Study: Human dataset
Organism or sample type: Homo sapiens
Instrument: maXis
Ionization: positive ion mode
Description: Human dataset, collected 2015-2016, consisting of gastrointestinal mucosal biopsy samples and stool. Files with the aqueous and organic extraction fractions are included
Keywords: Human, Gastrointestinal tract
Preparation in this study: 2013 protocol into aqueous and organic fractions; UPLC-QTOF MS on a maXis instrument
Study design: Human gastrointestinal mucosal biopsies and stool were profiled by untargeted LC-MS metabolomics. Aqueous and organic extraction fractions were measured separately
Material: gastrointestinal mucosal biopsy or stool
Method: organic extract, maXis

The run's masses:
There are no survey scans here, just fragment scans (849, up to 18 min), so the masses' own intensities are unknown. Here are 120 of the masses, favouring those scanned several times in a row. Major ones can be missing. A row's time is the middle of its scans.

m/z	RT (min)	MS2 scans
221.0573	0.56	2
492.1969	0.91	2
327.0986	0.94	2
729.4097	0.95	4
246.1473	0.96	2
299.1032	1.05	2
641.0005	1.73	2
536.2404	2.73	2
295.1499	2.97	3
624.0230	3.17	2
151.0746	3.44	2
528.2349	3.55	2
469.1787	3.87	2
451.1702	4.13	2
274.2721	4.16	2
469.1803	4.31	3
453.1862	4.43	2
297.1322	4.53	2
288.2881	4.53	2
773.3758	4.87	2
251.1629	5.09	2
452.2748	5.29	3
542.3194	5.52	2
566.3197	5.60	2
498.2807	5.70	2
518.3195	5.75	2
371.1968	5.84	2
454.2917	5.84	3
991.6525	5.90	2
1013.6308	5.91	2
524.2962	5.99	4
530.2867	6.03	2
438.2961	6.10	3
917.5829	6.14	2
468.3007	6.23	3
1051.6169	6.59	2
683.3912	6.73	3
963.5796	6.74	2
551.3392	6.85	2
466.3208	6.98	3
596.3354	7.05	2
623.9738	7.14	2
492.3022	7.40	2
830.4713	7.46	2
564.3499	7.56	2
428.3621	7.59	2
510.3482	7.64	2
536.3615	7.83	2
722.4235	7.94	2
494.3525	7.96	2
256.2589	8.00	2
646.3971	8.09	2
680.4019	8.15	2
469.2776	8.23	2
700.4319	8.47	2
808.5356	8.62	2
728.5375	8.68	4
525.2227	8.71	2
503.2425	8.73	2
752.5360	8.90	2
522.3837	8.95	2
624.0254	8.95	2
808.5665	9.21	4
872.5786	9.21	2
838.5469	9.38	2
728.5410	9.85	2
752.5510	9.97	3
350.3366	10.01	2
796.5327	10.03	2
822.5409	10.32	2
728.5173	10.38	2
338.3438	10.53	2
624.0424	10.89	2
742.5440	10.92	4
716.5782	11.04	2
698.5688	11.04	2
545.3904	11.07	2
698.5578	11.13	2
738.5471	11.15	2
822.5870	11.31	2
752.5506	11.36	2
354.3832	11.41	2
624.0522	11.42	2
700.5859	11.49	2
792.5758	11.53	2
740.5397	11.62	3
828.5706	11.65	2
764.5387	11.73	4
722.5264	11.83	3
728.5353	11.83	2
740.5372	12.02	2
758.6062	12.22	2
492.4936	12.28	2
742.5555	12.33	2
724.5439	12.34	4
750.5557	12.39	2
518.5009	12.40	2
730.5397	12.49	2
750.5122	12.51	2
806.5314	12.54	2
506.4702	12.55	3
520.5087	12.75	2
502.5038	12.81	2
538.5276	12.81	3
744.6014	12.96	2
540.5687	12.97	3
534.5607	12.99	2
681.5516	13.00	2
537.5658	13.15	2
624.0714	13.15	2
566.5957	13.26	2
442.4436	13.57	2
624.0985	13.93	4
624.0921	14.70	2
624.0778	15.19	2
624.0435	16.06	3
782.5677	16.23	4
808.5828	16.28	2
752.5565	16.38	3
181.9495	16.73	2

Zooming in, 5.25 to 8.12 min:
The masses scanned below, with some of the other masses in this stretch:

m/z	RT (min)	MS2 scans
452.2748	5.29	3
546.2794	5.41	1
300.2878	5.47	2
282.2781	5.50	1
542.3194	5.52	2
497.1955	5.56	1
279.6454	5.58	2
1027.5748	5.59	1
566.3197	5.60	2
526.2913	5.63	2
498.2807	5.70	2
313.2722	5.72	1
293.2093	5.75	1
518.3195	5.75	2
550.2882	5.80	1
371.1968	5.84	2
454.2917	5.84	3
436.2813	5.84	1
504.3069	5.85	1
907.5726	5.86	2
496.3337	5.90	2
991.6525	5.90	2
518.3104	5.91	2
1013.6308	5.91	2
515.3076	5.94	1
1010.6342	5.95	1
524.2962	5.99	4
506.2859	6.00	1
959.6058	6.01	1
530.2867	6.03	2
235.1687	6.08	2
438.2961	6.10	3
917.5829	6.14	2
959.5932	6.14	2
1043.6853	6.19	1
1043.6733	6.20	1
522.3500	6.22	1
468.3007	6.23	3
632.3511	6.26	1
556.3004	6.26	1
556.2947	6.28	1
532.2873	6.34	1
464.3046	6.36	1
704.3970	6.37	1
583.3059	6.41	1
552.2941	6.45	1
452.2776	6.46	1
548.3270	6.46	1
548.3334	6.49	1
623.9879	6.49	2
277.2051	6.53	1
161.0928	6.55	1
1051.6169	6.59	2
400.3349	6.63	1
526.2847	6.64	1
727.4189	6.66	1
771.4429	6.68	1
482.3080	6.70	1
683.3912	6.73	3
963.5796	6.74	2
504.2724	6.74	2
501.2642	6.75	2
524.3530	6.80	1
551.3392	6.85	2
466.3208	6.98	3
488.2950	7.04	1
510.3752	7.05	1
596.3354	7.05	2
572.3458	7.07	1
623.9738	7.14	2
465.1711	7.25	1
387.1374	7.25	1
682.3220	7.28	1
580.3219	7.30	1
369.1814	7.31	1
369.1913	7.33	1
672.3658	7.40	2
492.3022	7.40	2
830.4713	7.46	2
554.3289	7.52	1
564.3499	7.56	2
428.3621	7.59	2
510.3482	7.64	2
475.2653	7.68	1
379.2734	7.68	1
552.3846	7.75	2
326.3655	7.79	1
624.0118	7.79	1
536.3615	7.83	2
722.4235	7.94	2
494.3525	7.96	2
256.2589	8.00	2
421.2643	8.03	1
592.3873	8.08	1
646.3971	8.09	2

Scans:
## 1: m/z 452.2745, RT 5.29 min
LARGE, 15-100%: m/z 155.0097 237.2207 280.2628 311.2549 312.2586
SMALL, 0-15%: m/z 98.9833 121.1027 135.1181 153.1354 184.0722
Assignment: The ion is C21H43NO7P+. Likely class: Glycerophospholipids.

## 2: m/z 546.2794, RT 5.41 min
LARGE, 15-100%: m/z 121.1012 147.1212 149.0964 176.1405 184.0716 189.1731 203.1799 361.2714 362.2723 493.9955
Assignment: Best ion formula, uncertain: C26H45NO9P+. This scan alone may not settle the call.

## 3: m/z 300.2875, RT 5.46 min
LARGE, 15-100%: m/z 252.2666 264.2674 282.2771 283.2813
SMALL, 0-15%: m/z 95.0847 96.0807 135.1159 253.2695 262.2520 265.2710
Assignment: Fragments: 282.2771 C18H36NO+, 264.2674 C18H34N+, 252.2666 C17H34N+, 96.0807 C6H10N+. Level 3: C18H37NO2 | [M+H]+ | SPB 18:1;O2 or isomer. Only the carbons, unsaturation and extra oxygens of the chain are known.

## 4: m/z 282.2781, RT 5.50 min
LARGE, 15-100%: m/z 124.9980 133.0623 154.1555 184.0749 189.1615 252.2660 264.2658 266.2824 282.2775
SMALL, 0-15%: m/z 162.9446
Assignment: Assigned product ions: 264.2658 C18H34N+, 252.2660 C17H34N+. The ion is C18H36NO+.

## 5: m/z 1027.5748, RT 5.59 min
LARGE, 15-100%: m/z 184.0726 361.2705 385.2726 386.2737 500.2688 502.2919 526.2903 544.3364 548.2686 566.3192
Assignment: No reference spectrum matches. Formula: undetermined.

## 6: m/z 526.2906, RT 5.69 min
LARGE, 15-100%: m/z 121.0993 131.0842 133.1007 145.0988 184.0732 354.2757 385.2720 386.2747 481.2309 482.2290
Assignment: The ion is C27H45NO7P+. Likely class: Glycerophospholipids.

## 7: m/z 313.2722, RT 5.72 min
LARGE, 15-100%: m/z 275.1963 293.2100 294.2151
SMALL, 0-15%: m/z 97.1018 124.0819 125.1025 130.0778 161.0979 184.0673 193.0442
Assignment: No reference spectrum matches. Formula: undetermined. Low-mass fragments fit 97.1018 C7H13+.

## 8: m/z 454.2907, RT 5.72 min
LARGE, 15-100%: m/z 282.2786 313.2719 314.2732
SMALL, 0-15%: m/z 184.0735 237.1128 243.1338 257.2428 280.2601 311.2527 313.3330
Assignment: Fragments: 313.2719 C19H37O3+, 282.2786 C18H36NO+. Best ion formula, uncertain: C21H45NO7P+.

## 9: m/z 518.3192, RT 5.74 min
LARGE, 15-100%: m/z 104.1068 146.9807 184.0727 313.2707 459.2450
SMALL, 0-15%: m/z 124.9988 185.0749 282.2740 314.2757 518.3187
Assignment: The ion is C24H50NNaO7P+.

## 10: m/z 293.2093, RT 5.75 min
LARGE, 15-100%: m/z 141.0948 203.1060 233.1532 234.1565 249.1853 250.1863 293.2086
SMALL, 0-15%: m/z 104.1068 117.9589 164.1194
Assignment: Best ion formula, uncertain: C18H29O3+. This scan alone may not settle the call.

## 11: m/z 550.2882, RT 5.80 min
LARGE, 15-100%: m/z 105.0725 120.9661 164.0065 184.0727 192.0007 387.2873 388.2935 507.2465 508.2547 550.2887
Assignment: Best ion formula, uncertain: C27H46NNaO7P+.

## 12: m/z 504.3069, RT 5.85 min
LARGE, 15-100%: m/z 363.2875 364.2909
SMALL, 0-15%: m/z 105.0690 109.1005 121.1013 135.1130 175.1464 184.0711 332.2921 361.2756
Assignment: The ion is C25H47NO7P+.

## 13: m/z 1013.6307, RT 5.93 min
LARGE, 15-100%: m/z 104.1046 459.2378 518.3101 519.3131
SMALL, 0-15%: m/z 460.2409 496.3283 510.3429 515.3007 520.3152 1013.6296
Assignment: C27H45NO7, [2M+Na]+: Ser-CA or an isomer (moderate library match). CC12CCC(O)CC1CC(O)C1C2CC(O)C2(C)C(C(C)CCC(=O)NC(CO)C(=O)O)CCC12 Alternative with the same formula: Ser-aMCA (CC(CCC(=O)NC(CO)C(=O)O)C1CCC2C3C(O)C(O)C4CC(O)CCC4(C)C3CCC12C).

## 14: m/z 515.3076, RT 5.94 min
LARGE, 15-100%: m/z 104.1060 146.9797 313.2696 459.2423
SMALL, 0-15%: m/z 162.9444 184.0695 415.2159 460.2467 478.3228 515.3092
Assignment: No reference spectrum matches. Formula: undetermined. Neutral losses: C4H8 to 459.2423. Low-mass fragments fit 104.1060 C5H14NO+.

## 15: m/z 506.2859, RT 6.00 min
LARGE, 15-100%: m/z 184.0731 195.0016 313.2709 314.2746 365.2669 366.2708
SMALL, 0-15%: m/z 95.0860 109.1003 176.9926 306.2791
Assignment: Assigned ions: 365.2669 C22H37O4+, 313.2709 C19H37O3+, 306.2791 C20H36NO+, 109.1003 C8H13+, 95.0860 C7H11+. Best ion formula, uncertain: C24H45NO8P+. Likely class: Glycerophospholipids.

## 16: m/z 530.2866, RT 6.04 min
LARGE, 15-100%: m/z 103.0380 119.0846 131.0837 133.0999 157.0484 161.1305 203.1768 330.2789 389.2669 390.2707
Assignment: Fragments: 389.2669 C24H37O4+, 157.0484 C7H9O4+, 119.0846 C9H11+, 103.0380 C4H7O3+. The ion is C26H45NO8P+. Likely class: Glycerophospholipids.

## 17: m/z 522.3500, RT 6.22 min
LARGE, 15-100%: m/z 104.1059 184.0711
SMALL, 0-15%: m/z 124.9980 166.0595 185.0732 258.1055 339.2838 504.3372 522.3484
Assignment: The ion is C26H53NO7P+. Likely class: Glycerophospholipids.

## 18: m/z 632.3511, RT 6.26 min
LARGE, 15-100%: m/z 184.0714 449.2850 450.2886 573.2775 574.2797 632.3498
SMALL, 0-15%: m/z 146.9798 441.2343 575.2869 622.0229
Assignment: Fragment formulas: 573.2775 C26H47NaO10P+, 441.2343 C21H39NaO6P+. Tentatively the lipid PC 21:1;O2 (C29H56NO10P, [M+Na]+).

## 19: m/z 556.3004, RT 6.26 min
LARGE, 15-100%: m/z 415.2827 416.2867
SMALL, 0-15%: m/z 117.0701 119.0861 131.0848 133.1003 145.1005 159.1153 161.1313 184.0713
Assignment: The ion is C28H47NO8P+. Likely class: Glycerophospholipids.

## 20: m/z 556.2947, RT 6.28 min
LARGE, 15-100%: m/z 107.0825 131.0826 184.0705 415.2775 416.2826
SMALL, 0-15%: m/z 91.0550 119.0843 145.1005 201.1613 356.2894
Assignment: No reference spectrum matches. Formula: undetermined. Neutral losses: C2H8NO4P to 415.2775. Low-mass fragments fit 145.1005 C11H13+, 91.0550 C7H7+.

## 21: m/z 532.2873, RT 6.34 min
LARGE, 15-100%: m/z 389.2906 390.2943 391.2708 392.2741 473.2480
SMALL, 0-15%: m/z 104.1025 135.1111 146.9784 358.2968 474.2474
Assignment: Best ion formula, uncertain: C29H42NO8+. This spectrum alone may not be enough to confirm it.

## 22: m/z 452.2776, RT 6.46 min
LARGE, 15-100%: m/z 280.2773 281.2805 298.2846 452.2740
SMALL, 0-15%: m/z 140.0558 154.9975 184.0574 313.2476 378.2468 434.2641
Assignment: Best ion formula, uncertain: C21H43NO7P+. This scan alone may not settle the call.

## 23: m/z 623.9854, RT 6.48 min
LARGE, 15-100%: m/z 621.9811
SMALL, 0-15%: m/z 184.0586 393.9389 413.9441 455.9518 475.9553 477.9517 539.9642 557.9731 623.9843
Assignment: Likely inorganic or metal-containing ion.

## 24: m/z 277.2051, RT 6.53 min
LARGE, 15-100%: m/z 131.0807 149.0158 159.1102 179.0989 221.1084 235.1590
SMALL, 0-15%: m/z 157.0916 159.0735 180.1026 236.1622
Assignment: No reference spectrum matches. Formula: undetermined. Neutral losses: C3H6 to 235.1590.

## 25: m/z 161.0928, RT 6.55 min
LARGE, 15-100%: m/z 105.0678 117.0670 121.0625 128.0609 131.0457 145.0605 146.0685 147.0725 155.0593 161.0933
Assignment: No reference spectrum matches. Formula: undetermined.

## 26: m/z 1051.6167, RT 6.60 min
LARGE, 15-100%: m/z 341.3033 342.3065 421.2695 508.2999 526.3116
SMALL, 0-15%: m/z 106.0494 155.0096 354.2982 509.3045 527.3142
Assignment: Fragment formulas: 354.2982 C21H40NO3+, 341.3033 C21H41O3+, 106.0494 C3H8NO3+. The ion is C48H97N2O18P2+. Likely class: Glycerophospholipids.

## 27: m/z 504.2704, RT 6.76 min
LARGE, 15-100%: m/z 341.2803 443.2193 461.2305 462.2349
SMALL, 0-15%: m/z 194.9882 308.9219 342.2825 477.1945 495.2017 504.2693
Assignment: Best ion formula, uncertain: C22H44NNaO8P+.

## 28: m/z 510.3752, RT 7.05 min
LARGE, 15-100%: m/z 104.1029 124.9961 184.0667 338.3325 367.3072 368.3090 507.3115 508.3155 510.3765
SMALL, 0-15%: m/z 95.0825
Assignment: Best ion formula, uncertain: C29H52NO6+. This spectrum alone may not be enough to confirm it. Some main peaks are unassigned, so the spectrum may be mixed.

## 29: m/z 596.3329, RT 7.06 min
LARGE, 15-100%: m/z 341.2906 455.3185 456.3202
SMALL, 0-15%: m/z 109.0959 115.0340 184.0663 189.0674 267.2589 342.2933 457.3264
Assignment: Fragments are those of a phosphatidylethanolamine. Mass fits PE 26:6, C31H50NO8P, as [M+H]+. Sum composition; the individual chains are not resolved.

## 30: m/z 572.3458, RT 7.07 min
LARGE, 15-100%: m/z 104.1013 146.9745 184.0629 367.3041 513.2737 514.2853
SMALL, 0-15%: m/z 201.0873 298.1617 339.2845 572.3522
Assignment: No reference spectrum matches. Formula: undetermined. Neutral losses: C3H9N to 513.2737.

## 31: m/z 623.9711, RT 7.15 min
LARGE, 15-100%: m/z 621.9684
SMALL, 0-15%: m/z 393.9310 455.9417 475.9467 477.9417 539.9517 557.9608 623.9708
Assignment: Likely inorganic or metal-containing ion.

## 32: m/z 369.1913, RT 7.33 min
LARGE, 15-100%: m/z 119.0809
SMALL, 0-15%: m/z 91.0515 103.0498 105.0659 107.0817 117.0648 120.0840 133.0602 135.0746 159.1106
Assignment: Best ion formula, uncertain: C19H29O7+. May be an in-source fragment. Some main peaks are unassigned, so the spectrum may be mixed.

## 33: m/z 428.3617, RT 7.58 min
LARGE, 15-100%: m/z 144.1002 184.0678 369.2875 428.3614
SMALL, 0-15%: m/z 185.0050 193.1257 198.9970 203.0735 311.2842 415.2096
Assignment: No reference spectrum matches. Formula: undetermined. Neutral losses: C3H9N to 369.2875.

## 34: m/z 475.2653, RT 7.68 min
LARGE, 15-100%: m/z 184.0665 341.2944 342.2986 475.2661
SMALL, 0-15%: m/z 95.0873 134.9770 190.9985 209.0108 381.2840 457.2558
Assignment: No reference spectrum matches. Formula: undetermined. Neutral losses: H2O to 457.2558.

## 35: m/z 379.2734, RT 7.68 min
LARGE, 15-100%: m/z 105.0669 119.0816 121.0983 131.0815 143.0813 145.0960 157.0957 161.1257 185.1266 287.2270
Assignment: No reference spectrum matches. Formula: undetermined. Low-mass fragments fit 145.0960 C6H13N2O2+.

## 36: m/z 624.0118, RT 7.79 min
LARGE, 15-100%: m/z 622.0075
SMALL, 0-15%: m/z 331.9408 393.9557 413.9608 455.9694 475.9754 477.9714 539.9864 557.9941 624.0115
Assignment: Likely inorganic or metal-containing ion.

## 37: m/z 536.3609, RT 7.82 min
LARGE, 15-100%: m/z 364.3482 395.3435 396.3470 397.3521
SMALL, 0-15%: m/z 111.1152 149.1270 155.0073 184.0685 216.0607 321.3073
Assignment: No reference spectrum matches. Formula: undetermined. Neutral losses: C2H8NO4P to 395.3435. Low-mass fragments fit 149.1270 C6H17N2O2+, 111.1152 C8H15+.

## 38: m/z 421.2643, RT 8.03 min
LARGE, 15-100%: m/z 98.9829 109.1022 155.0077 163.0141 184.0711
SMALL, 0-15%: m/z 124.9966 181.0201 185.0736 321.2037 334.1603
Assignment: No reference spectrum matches. Formula: undetermined. Low-mass fragments fit 109.1022 C8H13+.

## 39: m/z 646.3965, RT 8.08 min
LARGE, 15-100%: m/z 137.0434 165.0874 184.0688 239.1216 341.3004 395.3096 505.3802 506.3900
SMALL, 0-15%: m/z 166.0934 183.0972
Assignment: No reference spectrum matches. Formula: undetermined. Neutral losses: C2H8NO4P to 505.3802.

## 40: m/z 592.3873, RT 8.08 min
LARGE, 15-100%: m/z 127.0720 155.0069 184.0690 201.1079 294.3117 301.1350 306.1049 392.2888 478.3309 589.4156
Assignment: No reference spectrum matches. Formula: undetermined.

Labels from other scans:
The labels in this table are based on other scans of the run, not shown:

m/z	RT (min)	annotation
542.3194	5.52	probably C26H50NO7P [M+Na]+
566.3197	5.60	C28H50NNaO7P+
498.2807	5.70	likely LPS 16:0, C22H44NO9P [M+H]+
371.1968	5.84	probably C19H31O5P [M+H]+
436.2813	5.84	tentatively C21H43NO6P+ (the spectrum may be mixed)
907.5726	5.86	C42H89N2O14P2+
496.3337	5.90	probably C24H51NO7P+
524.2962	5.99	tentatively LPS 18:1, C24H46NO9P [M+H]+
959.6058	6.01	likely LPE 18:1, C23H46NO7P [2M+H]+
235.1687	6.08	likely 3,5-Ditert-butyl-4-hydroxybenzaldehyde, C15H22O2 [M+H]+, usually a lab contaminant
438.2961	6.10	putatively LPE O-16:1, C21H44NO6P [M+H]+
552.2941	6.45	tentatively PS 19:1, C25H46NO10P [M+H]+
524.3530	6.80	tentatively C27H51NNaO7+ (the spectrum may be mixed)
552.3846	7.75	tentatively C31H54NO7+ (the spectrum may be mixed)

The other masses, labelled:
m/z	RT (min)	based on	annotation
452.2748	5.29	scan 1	C21H43NO7P+
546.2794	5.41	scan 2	tentatively C26H45NO9P+
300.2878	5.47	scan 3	tentatively SPB 18:1;O2 or an isomer, C18H37NO2 [M+H]+
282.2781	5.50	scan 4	probably C18H36NO+
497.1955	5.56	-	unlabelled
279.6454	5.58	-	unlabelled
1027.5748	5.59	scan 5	unlabelled
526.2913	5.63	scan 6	C27H45NO7P+
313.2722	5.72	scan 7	unlabelled
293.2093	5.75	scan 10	tentatively C18H29O3+
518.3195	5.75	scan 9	C24H50NNaO7P+
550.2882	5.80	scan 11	tentatively C27H46NNaO7P+
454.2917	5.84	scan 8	tentatively C21H45NO7P+
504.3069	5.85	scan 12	C25H47NO7P+
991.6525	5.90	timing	probably [2M+H]+ of the molecule that gives 1013.6308 (tentatively Ser-CA or an isomer)
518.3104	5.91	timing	probably [M+Na]+ of the molecule that gives 1013.6308 (tentatively Ser-CA or an isomer)
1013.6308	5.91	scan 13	tentatively Ser-CA or an isomer, C27H45NO7 [2M+Na]+
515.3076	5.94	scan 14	unlabelled
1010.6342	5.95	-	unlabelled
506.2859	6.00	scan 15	tentatively C24H45NO8P+
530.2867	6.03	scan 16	C26H45NO8P+
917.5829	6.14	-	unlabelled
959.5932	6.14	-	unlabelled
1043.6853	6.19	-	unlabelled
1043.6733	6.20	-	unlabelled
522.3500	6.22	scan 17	C26H53NO7P+
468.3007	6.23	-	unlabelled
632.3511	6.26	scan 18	tentatively PC 21:1;O2, C29H56NO10P [M+Na]+
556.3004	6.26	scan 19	C28H47NO8P+
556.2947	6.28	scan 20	unlabelled
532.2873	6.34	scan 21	tentatively C29H42NO8+
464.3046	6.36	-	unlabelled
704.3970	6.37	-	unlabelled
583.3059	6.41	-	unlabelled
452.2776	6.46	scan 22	tentatively C21H43NO7P+
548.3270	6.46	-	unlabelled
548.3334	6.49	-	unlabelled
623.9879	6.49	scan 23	probably an inorganic or metal-containing ion
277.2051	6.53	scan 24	unlabelled
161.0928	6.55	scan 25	unlabelled
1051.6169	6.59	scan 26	C48H97N2O18P2+
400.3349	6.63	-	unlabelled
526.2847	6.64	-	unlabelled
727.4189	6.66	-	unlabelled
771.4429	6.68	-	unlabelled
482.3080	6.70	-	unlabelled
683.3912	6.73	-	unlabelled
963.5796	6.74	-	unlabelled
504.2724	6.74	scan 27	tentatively C22H44NNaO8P+
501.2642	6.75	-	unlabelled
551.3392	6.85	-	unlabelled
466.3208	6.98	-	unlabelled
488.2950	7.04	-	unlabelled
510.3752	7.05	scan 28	tentatively C29H52NO6+ (the spectrum may be mixed)
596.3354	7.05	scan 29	PE 26:6, C31H50NO8P [M+H]+
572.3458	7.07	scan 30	unlabelled
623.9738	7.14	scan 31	probably an inorganic or metal-containing ion
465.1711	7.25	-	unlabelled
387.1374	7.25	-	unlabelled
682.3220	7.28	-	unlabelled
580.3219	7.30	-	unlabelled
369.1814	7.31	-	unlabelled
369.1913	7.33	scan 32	tentatively C19H29O7+ (the spectrum may be mixed)
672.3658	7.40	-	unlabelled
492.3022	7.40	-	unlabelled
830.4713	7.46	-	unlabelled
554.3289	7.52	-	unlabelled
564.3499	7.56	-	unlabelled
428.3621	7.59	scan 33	unlabelled
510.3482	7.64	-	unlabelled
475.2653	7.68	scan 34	unlabelled
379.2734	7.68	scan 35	unlabelled
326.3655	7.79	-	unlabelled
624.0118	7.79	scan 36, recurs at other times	probably an inorganic or metal-containing ion (perhaps background, or a peak's tail)
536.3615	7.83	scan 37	unlabelled
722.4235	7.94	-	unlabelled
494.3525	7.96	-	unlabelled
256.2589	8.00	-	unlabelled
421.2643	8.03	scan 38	unlabelled
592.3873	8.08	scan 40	unlabelled
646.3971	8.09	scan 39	unlabelled

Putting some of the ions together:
- At 5.91 min, 3 masses probably come from one molecule, tentatively Ser-CA or an isomer (C27H45NO7): 1013.6308 [2M+Na]+, 518.3104 [M+Na]+ and 991.6525 [2M+H]+.